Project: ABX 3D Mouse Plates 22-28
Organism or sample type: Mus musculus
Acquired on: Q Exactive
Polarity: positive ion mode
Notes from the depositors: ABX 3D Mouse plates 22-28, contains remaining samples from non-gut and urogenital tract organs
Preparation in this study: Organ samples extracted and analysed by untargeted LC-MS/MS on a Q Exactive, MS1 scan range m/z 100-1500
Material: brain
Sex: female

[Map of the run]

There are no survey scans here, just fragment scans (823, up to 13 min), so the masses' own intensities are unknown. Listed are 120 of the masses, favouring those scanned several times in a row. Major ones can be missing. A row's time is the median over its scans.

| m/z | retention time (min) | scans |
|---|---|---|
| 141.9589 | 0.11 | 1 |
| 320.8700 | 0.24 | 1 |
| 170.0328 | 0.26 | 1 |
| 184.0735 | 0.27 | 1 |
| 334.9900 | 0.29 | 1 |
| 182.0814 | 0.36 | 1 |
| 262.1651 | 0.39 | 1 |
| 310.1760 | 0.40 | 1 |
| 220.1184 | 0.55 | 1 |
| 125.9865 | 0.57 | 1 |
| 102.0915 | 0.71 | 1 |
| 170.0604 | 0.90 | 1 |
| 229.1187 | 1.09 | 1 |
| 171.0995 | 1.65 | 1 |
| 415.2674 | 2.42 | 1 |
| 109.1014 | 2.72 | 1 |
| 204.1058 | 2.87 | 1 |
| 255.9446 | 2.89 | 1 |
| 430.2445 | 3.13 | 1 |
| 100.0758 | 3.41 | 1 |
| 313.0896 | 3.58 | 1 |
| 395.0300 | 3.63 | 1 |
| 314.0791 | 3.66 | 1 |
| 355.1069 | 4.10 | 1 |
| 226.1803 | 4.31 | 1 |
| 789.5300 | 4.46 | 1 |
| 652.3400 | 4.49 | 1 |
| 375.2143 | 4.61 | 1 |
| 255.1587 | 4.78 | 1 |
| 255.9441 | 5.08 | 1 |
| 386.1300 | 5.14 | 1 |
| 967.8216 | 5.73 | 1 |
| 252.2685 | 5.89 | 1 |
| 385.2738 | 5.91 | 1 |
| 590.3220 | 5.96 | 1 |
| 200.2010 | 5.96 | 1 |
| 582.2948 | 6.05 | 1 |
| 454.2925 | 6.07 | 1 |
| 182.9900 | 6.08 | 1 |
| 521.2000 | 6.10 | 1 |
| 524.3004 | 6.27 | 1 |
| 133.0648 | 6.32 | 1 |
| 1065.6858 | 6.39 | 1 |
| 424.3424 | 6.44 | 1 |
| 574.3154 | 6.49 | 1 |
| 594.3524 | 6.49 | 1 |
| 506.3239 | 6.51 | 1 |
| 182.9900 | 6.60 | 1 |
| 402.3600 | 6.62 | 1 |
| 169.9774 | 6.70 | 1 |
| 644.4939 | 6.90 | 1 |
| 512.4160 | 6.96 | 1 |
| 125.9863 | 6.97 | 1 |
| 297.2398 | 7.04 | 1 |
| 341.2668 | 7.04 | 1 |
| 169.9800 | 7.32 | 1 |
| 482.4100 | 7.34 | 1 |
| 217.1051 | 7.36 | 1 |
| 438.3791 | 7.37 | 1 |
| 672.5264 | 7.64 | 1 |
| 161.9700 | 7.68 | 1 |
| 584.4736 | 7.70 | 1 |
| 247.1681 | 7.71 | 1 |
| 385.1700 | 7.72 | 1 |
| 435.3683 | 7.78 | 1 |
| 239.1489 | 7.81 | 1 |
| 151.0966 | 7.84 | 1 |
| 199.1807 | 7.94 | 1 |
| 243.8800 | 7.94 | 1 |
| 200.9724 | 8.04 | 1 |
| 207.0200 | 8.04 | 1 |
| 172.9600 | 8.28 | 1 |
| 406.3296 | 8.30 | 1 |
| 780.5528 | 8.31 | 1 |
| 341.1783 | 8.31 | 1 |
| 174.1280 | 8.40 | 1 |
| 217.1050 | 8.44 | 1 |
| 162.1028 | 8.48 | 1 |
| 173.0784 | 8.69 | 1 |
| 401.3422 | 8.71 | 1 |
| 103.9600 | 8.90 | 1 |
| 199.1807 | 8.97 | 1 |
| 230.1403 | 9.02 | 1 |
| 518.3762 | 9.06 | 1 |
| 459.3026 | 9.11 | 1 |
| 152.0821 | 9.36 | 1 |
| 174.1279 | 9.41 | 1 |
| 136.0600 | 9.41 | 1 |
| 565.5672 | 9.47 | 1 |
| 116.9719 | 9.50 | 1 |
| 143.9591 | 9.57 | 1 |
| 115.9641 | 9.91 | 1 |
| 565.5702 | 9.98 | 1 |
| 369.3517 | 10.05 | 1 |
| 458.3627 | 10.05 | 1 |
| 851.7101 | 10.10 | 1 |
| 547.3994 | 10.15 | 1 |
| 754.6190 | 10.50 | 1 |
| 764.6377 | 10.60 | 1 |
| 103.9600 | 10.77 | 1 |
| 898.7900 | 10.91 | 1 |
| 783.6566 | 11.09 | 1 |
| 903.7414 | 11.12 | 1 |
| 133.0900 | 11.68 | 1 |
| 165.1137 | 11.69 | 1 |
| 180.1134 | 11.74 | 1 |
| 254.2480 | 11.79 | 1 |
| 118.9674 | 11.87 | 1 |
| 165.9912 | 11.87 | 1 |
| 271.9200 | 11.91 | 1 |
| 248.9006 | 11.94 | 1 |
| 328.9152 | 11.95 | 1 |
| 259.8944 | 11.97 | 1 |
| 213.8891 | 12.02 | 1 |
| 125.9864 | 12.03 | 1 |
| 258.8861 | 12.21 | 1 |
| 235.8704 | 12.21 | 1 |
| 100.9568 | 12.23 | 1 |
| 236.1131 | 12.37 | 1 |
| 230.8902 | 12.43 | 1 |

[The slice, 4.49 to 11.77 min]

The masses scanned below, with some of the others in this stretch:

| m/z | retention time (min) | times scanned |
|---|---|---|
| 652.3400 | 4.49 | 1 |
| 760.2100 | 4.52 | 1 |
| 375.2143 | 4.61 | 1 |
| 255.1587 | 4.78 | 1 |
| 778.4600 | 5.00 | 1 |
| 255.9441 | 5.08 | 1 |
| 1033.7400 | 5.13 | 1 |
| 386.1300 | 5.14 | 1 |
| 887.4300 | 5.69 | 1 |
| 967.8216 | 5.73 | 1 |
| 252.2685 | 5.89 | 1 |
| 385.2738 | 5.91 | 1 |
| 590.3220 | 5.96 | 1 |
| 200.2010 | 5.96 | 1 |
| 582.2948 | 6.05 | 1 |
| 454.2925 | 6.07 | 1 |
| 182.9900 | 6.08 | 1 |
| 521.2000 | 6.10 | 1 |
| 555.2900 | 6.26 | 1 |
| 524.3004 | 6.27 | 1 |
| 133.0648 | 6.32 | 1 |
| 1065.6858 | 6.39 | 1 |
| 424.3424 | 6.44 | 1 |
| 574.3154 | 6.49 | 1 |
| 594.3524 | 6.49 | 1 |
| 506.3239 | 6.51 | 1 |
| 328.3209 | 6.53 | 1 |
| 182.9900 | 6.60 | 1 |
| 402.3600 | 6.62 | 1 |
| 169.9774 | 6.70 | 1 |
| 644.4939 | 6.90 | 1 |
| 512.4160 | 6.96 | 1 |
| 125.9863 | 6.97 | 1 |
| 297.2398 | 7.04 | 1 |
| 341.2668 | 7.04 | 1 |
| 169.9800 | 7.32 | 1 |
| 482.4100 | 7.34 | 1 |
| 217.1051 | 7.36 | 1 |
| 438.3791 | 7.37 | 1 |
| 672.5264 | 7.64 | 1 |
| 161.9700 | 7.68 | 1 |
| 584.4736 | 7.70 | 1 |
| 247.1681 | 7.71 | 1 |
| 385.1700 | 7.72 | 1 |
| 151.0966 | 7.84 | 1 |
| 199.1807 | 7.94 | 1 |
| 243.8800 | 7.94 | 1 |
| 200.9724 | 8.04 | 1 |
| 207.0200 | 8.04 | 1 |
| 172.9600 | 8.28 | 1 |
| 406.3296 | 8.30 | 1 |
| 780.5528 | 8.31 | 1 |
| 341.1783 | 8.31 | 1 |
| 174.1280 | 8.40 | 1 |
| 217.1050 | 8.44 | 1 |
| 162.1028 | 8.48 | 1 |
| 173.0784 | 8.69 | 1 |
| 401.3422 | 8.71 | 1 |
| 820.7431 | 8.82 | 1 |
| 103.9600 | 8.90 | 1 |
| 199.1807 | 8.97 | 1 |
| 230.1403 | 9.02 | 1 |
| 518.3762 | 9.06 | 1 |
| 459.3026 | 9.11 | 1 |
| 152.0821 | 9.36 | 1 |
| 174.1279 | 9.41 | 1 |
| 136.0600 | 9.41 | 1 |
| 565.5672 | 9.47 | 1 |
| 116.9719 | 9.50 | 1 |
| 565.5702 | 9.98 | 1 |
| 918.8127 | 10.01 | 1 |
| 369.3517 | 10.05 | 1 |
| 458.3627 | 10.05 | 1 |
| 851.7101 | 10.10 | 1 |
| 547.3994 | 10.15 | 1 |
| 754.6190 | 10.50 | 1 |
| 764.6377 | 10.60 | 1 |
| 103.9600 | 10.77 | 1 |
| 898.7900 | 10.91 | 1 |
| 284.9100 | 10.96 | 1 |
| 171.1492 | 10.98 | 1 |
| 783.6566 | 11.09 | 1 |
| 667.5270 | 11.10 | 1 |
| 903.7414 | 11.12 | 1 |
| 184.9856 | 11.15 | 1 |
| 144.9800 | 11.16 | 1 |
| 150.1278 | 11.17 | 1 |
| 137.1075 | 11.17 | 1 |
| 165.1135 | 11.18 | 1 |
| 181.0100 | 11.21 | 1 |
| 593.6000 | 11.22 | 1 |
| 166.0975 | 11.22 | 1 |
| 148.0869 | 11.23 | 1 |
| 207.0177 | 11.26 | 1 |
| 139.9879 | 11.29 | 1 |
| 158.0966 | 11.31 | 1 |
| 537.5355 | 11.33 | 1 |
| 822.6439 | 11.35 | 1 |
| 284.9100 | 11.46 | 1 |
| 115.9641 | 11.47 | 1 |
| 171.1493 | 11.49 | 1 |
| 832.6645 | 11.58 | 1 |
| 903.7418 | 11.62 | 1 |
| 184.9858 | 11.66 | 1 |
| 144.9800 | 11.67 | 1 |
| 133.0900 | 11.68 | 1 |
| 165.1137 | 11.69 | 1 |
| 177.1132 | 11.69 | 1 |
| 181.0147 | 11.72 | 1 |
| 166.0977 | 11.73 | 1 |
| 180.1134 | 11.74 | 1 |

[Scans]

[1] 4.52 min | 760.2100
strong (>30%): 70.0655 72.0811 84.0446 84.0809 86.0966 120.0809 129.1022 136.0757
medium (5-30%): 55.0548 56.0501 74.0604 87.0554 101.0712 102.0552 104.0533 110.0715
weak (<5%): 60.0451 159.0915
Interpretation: Small ions: 136.0757 C8H10NO+, 129.1022 C6H13N2O+, 120.0809 C8H10N+, 110.0715 C5H8N3+, 102.0552 C4H8NO2+, 101.0712 C4H9N2O+, 87.0554 C3H7N2O+, 86.0966 C5H12N+, 84.0809 C5H10N+, 84.0446 C4H6NO+, 74.0604 C3H8NO+, 72.0811 C4H10N+, 70.0655 C4H8N+, 56.0501 C3H6N+, 55.0548 C4H7+. Often a marker: 136.0757 (tyrosine immonium), 120.0809 (phenylalanine immonium), 110.0715 (histidine immonium); isomers are possible. Formula: undetermined. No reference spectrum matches.

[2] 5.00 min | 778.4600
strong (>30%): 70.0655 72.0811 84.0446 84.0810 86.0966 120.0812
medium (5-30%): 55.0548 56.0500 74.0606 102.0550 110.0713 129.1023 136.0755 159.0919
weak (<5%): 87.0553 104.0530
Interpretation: Small ions: 159.0919 C10H11N2+, 129.1023 C6H13N2O+, 120.0812 C8H10N+, 110.0713 C5H8N3+, 102.0550 C4H8NO2+, 86.0966 C5H12N+, 84.0810 C5H10N+, 84.0446 C4H6NO+, 74.0606 C3H8NO+, 72.0811 C4H10N+, 70.0655 C4H8N+, 56.0500 C3H6N+, 55.0548 C4H7+. Often a marker: 120.0812 (phenylalanine immonium), 86.0966 (leucine or isoleucine immonium), 84.0810 (lysine or pipecolate immonium); isomers are possible. Formula: undetermined. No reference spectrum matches.

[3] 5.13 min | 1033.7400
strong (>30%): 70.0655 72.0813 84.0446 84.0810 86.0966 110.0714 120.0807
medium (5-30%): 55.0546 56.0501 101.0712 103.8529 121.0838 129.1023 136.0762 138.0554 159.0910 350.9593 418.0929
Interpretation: Small ions: 138.0554 C7H8NO2+, 136.0762 C8H10NO+, 129.1023 C6H13N2O+, 120.0807 C8H10N+, 110.0714 C5H8N3+, 101.0712 C4H9N2O+, 86.0966 C5H12N+, 84.0810 C5H10N+, 84.0446 C4H6NO+, 72.0813 C4H10N+, 70.0655 C4H8N+, 56.0501 C3H6N+, 55.0546 C4H7+. Often a marker: 120.0807 (phenylalanine immonium), 110.0714 (histidine immonium), 86.0966 (leucine or isoleucine immonium); isomers are possible. Formula: undetermined. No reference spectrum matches.

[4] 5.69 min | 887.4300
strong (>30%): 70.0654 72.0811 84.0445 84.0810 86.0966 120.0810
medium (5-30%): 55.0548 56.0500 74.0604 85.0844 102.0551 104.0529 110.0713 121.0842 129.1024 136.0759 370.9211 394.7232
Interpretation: Small ions: 136.0759 C8H10NO+, 129.1024 C6H13N2O+, 120.0810 C8H10N+, 110.0713 C5H8N3+, 102.0551 C4H8NO2+, 86.0966 C5H12N+, 84.0810 C5H10N+, 84.0445 C4H6NO+, 74.0604 C3H8NO+, 72.0811 C4H10N+, 70.0654 C4H8N+, 56.0500 C3H6N+, 55.0548 C4H7+. Often a marker: 136.0759 (tyrosine immonium), 120.0810 (phenylalanine immonium), 110.0713 (histidine immonium); isomers are possible. Formula: undetermined. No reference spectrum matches.

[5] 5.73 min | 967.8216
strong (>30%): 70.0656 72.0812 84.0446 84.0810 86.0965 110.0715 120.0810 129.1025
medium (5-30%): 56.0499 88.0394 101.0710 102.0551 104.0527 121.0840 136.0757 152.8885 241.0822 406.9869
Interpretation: Small ions: 136.0757 C8H10NO+, 129.1025 C6H13N2O+, 120.0810 C8H10N+, 110.0715 C5H8N3+, 102.0551 C4H8NO2+, 101.0710 C4H9N2O+, 88.0394 C3H6NO2+, 86.0965 C5H12N+, 84.0810 C5H10N+, 84.0446 C4H6NO+, 72.0812 C4H10N+, 70.0656 C4H8N+, 56.0499 C3H6N+. Often a marker: 120.0810 (phenylalanine immonium), 110.0715 (histidine immonium), 86.0965 (leucine or isoleucine immonium); isomers are possible. Formula: undetermined. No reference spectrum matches.

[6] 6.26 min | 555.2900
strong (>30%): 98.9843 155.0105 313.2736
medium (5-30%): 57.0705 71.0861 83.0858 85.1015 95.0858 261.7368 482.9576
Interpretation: A weak lead: LPI 16:0, C25H49O12P, [M+H-H2O]+. Confidence 0.64.
Peaks:
- 57.0705: C4H9+
- 71.0861: C5H11+
- 83.0858: C6H11+
- 85.1015: C6H13+
- 95.0858: C7H11+
- 98.9843: H4O4P+
- 155.0105: C3H8O5P+
- 313.2736: C19H37O3+

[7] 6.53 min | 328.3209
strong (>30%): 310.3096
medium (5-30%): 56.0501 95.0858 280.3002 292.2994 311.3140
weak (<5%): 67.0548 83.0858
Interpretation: Likely formula C20H41NO2 ([M+H]+, ion C20H42NO2+).

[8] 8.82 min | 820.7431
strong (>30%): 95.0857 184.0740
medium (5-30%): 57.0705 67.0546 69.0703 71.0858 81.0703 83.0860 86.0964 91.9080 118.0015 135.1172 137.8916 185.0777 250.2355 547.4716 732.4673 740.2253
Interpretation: Small ions: 135.1172 C10H15+, 95.0857 C7H11+, 86.0964 C5H12N+, 83.0860 C6H11+, 81.0703 C6H9+, 71.0858 C5H11+, 69.0703 C5H9+, 67.0546 C5H7+, 57.0705 C4H9+. Formula: undetermined. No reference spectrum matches.

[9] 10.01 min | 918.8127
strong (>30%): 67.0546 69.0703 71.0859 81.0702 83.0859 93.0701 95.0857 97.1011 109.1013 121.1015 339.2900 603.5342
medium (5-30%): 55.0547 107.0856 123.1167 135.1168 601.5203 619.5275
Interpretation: Ion formula probably C57H108NO7+.
Peaks:
- 55.0547: C4H7+
- 67.0546: C5H7+
- 69.0703: C5H9+
- 71.0859: C5H11+
- 81.0702: C6H9+
- 83.0859: C6H11+
- 93.0701: C7H9+
- 95.0857: C7H11+
- 97.1011: C7H13+
- 107.0856: C8H11+
- 109.1013: C8H13+
- 121.1015: C9H13+
- 123.1167: C9H15+
- 135.1168: C10H15+
- 339.2900: C21H39O3+
- 601.5203: C39H69O4+
- 603.5342: C39H71O4+

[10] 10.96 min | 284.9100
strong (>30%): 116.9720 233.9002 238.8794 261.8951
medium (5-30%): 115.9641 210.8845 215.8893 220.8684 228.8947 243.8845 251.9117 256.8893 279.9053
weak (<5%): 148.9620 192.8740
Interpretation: Reads as inorganic or metal-containing ion. Confidence 0.80.

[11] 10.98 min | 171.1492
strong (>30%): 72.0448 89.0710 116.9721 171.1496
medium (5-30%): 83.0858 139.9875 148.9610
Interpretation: [M+H]+ of C9H18N2O; best candidate, uncertain: 3-Cyclohexyl-1,1-dimethylurea, CN(C)C(=O)NC1CCCCC1. Confidence 0.57.
Ranked candidates for C9H18N2O [M+H]+:
- 3-Cyclohexyl-1,1-dimethylurea, CN(C)C(=O)NC1CCCCC1, p=57%
- none of these, p=43%
Peaks:
- 72.0448: C3H6NO+ (C6H13N lost)
- 83.0858: C6H11+ (C3H8N2O lost)
- 89.0710: C3H9N2O+ (C6H10 lost)
- 171.1496: C9H19N2O+ precursor

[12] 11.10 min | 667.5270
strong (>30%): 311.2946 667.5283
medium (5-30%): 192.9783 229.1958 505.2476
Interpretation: Likely formula C41H72O5 ([M+Na]+, ion C41H72NaO5+). A better scan would help confirm this. Confidence 0.86.
Peaks:
- 229.1958: C17H25+
- 311.2946: C20H39O2+
- 667.5283: C41H72NaO5+ precursor

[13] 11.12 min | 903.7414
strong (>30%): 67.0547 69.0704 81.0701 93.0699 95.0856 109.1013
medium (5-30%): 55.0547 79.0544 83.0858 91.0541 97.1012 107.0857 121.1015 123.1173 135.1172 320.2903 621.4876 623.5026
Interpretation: Likely formula C57H100O6 ([M+Na]+, ion C57H100NaO6+). Confidence 0.90. Likely class: Glycerolipids.
Peaks:
- 55.0547: C4H7+
- 67.0547: C5H7+
- 69.0704: C5H9+
- 79.0544: C6H7+
- 81.0701: C6H9+
- 83.0858: C6H11+
- 91.0541: C7H7+
- 93.0699: C7H9+
- 95.0856: C7H11+
- 97.1012: C7H13+
- 107.0857: C8H11+
- 109.1013: C8H13+
- 121.1015: C9H13+
- 123.1173: C9H15+
- 135.1172: C10H15+

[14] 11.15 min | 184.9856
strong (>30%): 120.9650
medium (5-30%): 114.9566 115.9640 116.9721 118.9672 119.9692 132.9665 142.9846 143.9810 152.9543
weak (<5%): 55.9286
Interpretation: Reads as inorganic or metal-containing ion. Confidence 0.80.

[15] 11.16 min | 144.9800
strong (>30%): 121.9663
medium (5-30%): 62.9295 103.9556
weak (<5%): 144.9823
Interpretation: Reads as inorganic or metal-containing ion. A better scan would help confirm this. Confidence 0.76.

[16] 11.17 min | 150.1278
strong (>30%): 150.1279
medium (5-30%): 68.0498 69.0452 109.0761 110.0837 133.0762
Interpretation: Ion formula probably C10H16N+.

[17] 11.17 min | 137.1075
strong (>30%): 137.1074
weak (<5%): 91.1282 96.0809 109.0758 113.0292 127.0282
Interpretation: Composition C8H13N2+; not identified further.

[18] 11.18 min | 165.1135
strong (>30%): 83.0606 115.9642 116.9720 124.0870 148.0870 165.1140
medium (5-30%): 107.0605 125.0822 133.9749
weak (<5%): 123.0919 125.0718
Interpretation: Ion formula probably C8H13N4+. Confidence 0.88.
Peaks:
- 83.0606: C4H7N2+ (C4H6N2 lost)
- 107.0605: C6H7N2+ (C2H6N2 lost)
- 123.0919: C7H11N2+ (CH2N2 lost)
- 124.0870: C6H10N3+ (C2H3N lost)
- 125.0822: C5H9N4+ (C3H4 lost)
- 148.0870: C8H10N3+ (NH3 lost)
- 165.1140: C8H13N4+ precursor

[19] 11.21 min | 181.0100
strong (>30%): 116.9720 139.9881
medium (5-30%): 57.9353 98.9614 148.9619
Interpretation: Reads as inorganic or metal-containing ion. Confidence 0.80.

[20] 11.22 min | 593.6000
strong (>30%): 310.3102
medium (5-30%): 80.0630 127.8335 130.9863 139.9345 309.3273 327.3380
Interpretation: Likely CCCCCCCCCCCCCCCCCC(=O)NCCNC(=O)CCCCCCCCCCCCCCCCC or a close isomer (C38H76N2O2, [M+H]+). Confidence 0.74. Likely class: Fatty Acyls.
Peaks:
- 309.3273: C20H41N2+
- 310.3102: C20H40NO+
- 327.3380: C20H43N2O+

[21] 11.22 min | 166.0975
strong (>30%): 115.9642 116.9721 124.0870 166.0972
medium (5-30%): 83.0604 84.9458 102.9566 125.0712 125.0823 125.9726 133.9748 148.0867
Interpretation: Composition C8H12N3O+; not identified further. A better scan would help confirm this. Much of the strong signal is not assigned to this ion.

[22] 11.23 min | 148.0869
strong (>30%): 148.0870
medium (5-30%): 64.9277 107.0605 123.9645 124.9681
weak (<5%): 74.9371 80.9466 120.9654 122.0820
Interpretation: Ion formula probably C8H10N3+.

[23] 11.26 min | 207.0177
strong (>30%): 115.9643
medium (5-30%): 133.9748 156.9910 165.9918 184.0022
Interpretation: Reads as inorganic or metal-containing ion. A better scan would help confirm this. Confidence 0.78.

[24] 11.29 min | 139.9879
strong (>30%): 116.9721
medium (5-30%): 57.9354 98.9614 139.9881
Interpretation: Reads as inorganic or metal-containing ion. Confidence 0.80.

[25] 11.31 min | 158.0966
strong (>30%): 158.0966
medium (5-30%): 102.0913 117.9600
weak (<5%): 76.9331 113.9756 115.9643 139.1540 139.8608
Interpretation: Reads as inorganic or metal-containing ion. A better scan would help confirm this. Confidence 0.78.

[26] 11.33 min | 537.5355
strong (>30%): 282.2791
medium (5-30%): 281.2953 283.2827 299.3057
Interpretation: [M+H]+ of C34H68N2O2; a weak lead is N-[2-(hexadecanoylamino)ethyl]hexadecanamide, CCCCCCCCCCCCCCCC(=O)NCCNC(=O)CCCCCCCCCCCCCCC or something close to it. Confidence 0.68. Likely class: Fatty Acyls.
Peaks:
- 281.2953: C18H37N2+
- 282.2791: C18H36NO+
- 299.3057: C18H39N2O+

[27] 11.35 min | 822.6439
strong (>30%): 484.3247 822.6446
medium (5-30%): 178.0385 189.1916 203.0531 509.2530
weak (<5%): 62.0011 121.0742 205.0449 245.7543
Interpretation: Probably HexCer 40:1;O3, C46H89NO9, as [M+Na]+. Confidence 0.72.
Peaks:
- 62.0011: C2HNNa+
- 203.0531: C6H12NaO6+
- 484.3247: C24H47NNaO7+
- 822.6446: C46H89NNaO9+ precursor

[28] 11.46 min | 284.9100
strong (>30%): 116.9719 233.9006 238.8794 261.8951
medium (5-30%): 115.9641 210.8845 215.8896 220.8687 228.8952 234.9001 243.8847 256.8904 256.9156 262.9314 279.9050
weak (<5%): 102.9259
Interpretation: Reads as inorganic or metal-containing ion. Confidence 0.80.

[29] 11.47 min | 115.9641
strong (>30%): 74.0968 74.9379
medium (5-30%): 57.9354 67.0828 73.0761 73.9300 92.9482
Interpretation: Reads as inorganic or metal-containing ion. Confidence 0.80.

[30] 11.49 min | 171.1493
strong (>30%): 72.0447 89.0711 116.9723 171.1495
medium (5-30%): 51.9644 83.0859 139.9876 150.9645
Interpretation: [M+H]+ of C9H18N2O; best candidate, uncertain: 3-Cyclohexyl-1,1-dimethylurea, CN(C)C(=O)NC1CCCCC1. Confidence 0.57.
Ranked candidates for C9H18N2O [M+H]+:
- 3-Cyclohexyl-1,1-dimethylurea, CN(C)C(=O)NC1CCCCC1, p=57%
- none of these, p=43%
Peaks:
- 72.0447: C3H6NO+ (C6H13N lost)
- 83.0859: C6H11+ (C3H8N2O lost)
- 89.0711: C3H9N2O+ (C6H10 lost)
- 171.1495: C9H19N2O+ precursor

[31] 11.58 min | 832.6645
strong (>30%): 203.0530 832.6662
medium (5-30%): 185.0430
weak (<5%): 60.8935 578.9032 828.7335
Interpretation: Probably HexCer 42:2;O2, C48H91NO8, as [M+Na]+. Confidence 0.78.
Peaks:
- 185.0430: C6H10NaO5+
- 203.0530: C6H12NaO6+
- 832.6662: C48H91NNaO8+ precursor

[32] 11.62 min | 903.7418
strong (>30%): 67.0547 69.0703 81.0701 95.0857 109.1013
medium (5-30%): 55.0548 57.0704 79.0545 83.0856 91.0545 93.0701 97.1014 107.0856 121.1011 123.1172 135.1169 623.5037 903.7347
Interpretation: Likely formula C57H100O6 ([M+Na]+, ion C57H100NaO6+). Confidence 0.90. Likely class: Glycerolipids.
Peaks:
- 55.0548: C4H7+
- 57.0704: C4H9+
- 67.0547: C5H7+
- 69.0703: C5H9+
- 79.0545: C6H7+
- 81.0701: C6H9+
- 83.0856: C6H11+
- 91.0545: C7H7+
- 93.0701: C7H9+
- 95.0857: C7H11+
- 97.1014: C7H13+
- 107.0856: C8H11+
- 109.1013: C8H13+
- 121.1011: C9H13+
- 123.1172: C9H15+
- 135.1169: C10H15+
- 903.7347: C57H100NaO6+ precursor

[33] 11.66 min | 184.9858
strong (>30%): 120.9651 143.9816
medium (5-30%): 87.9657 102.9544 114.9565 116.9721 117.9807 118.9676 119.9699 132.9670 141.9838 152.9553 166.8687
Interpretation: Reads as inorganic or metal-containing ion. Confidence 0.80.

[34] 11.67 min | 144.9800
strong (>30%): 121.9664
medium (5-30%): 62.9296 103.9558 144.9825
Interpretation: Reads as inorganic or metal-containing ion. A better scan would help confirm this. Confidence 0.71.

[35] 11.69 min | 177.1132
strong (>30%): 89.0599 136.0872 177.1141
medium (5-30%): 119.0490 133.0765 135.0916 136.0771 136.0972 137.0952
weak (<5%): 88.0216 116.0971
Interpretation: Ion formula probably C9H13N4+. A better scan would help confirm this.

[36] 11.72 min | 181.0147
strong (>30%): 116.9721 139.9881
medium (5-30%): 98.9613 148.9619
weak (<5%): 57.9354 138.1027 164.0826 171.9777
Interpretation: Reads as inorganic or metal-containing ion. Confidence 0.80.

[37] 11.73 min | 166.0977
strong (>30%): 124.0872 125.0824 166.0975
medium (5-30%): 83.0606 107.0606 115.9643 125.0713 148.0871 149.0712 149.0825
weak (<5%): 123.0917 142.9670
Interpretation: Likely formula C8H11N3O ([M+H]+, ion C8H12N3O+). Confidence 0.86.
Ranked candidates for C8H11N3O [M+H]+:
- N-(2,5-dimethylpyrimidin-4-yl)acetamide, CC(=O)Nc1nc(C)ncc1C (in silico), p=9%
- CC(=O)Nc1cnc(C)nc1C (in silico), p=4%
- CC(=O)Nc1nc(C)cnc1C (in silico), p=4%
- none of these, p=83%
Peaks:
- 83.0606: C4H7N2+ (C4H5NO lost)
- 107.0606: C6H7N2+ (C2H5NO lost)
- 123.0917: C7H11N2+ (HNCO lost)
- 124.0872: C6H10N3+ (C2H2O lost)
- 125.0713: C6H9N2O+ (C2H3N lost)
- 148.0871: C8H10N3+ (H2O lost)
- 149.0712: C8H9N2O+ (NH3 lost)
- 166.0975: C8H12N3O+ precursor

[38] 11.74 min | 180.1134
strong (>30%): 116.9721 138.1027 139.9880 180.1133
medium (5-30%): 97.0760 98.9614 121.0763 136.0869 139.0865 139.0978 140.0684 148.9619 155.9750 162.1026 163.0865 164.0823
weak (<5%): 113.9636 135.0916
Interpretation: Composition C9H14N3O+; not identified further. A better scan would help confirm this.

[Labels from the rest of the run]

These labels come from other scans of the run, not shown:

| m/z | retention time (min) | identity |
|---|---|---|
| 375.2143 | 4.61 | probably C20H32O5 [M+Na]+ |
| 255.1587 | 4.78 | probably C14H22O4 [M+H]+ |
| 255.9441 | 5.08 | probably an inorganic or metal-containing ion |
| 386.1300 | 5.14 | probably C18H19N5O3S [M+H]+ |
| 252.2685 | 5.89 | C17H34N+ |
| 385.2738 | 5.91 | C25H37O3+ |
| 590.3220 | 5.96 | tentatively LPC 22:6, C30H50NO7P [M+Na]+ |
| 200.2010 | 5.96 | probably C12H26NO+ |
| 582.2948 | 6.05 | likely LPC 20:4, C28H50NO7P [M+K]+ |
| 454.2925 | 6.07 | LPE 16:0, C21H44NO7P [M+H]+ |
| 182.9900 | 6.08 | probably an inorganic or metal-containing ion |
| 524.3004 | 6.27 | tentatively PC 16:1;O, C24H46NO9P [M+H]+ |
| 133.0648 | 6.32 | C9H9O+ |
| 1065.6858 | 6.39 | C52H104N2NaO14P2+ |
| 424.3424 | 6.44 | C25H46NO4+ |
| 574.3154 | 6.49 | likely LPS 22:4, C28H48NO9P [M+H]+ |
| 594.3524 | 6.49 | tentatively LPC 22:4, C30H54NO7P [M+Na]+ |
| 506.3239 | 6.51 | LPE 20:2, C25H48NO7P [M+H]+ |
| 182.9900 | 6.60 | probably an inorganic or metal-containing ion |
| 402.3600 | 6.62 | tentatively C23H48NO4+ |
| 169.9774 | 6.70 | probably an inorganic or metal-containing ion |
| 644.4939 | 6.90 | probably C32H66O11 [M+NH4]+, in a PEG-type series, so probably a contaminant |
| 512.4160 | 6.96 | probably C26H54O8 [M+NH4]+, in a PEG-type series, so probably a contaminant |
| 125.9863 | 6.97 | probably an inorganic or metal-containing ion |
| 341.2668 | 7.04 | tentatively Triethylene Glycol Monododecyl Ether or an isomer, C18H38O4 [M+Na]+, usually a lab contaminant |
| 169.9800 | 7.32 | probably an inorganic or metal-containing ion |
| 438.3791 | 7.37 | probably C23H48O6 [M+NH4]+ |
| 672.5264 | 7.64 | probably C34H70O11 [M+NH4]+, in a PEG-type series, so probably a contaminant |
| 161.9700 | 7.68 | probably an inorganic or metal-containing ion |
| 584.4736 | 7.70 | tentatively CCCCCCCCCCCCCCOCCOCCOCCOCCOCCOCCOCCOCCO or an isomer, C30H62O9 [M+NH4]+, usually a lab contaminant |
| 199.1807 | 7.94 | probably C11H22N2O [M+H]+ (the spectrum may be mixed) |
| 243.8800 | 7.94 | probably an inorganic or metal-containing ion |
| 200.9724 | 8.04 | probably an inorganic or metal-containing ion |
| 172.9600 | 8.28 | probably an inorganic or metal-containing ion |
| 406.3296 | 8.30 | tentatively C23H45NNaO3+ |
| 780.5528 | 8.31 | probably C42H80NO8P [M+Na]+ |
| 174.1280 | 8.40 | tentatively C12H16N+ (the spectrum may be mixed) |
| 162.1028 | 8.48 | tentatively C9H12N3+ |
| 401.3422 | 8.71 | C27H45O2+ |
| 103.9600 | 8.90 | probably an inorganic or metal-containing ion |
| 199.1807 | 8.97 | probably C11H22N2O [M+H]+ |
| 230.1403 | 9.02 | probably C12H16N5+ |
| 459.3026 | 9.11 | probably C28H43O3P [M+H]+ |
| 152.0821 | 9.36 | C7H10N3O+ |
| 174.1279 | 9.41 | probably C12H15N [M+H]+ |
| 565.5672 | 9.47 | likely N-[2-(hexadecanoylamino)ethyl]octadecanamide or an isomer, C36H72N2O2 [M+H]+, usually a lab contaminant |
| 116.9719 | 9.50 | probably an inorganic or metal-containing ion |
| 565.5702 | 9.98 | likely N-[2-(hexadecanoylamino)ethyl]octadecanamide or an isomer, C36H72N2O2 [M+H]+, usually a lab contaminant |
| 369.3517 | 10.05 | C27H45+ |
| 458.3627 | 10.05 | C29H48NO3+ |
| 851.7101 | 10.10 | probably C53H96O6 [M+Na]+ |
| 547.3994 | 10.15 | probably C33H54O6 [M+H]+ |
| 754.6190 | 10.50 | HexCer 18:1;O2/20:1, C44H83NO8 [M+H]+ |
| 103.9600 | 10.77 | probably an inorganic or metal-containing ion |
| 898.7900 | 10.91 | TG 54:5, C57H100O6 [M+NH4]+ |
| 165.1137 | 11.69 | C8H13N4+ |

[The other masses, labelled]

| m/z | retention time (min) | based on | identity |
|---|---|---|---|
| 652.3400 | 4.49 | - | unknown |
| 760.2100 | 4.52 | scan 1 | unknown |
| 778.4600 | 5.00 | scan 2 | unknown |
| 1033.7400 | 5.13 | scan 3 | unknown |
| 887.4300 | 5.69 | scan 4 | unknown |
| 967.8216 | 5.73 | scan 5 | unknown |
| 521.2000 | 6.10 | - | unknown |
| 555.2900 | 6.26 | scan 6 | tentatively LPI 16:0, C25H49O12P [M+H-H2O]+ |
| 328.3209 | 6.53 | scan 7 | probably C20H41NO2 [M+H]+ |
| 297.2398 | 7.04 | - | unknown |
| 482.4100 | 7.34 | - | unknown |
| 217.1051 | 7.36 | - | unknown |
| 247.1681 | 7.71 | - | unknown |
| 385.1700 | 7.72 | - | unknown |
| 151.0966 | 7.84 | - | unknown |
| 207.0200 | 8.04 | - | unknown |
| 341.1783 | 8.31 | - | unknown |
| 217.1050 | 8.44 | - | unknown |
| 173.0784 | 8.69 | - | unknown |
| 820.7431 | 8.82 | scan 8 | unknown |
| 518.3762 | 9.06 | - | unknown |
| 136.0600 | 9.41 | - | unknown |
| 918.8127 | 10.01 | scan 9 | tentatively C57H108NO7+ |
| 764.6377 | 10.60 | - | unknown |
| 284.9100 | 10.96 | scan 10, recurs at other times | probably an inorganic or metal-containing ion (perhaps background, or a peak's tail) |
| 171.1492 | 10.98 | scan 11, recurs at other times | tentatively 3-Cyclohexyl-1,1-dimethylurea, C9H18N2O [M+H]+ (perhaps background, or a peak's tail) |
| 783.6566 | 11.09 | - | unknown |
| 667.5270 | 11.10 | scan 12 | probably C41H72O5 [M+Na]+ |
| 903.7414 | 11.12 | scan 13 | probably C57H100O6 [M+Na]+ |
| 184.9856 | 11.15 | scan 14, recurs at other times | probably an inorganic or metal-containing ion (perhaps background, or a peak's tail) |
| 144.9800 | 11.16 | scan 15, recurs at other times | probably an inorganic or metal-containing ion (perhaps background, or a peak's tail) |
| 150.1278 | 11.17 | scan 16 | tentatively C10H16N+ |
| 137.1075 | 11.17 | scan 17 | probably C8H13N2+ |
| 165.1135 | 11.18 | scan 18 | tentatively C8H13N4+ |
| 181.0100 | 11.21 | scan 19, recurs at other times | probably an inorganic or metal-containing ion (perhaps background, or a peak's tail) |
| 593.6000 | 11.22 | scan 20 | likely CCCCCCCCCCCCCCCCCC(=O)NCCNC(=O)CCCCCCCCCCCCCCCCC or an isomer, C38H76N2O2 [M+H]+, usually a lab contaminant |
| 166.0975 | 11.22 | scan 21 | probably C8H12N3O+ (the spectrum may be mixed) |
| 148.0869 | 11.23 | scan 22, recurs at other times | tentatively C8H10N3+ (perhaps background, or a peak's tail) |
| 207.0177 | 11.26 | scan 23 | probably an inorganic or metal-containing ion |
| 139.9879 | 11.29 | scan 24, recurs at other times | probably an inorganic or metal-containing ion (perhaps background, or a peak's tail) |
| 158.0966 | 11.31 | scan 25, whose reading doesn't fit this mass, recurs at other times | unknown (perhaps background, or a peak's tail) |
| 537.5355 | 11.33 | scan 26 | tentatively N-[2-(hexadecanoylamino)ethyl]hexadecanamide or an isomer, C34H68N2O2 [M+H]+, usually a lab contaminant |
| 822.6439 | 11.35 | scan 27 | likely HexCer 40:1;O3, C46H89NO9 [M+Na]+ |
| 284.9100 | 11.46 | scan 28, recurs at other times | probably an inorganic or metal-containing ion (perhaps background, or a peak's tail) |
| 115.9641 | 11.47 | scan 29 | probably an inorganic or metal-containing ion |
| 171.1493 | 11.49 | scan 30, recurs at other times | tentatively 3-Cyclohexyl-1,1-dimethylurea, C9H18N2O [M+H]+ (perhaps background, or a peak's tail) |
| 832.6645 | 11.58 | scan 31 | likely HexCer 42:2;O2, C48H91NO8 [M+Na]+ |
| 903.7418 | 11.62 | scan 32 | probably C57H100O6 [M+Na]+ |
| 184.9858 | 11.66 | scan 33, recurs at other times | probably an inorganic or metal-containing ion (perhaps background, or a peak's tail) |
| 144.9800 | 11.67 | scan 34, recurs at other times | probably an inorganic or metal-containing ion (perhaps background, or a peak's tail) |
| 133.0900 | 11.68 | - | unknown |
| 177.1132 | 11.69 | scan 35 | tentatively C9H13N4+ |
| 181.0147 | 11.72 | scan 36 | probably an inorganic or metal-containing ion |
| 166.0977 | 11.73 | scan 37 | probably C8H11N3O [M+H]+ |
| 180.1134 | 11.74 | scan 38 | probably C9H14N3O+ |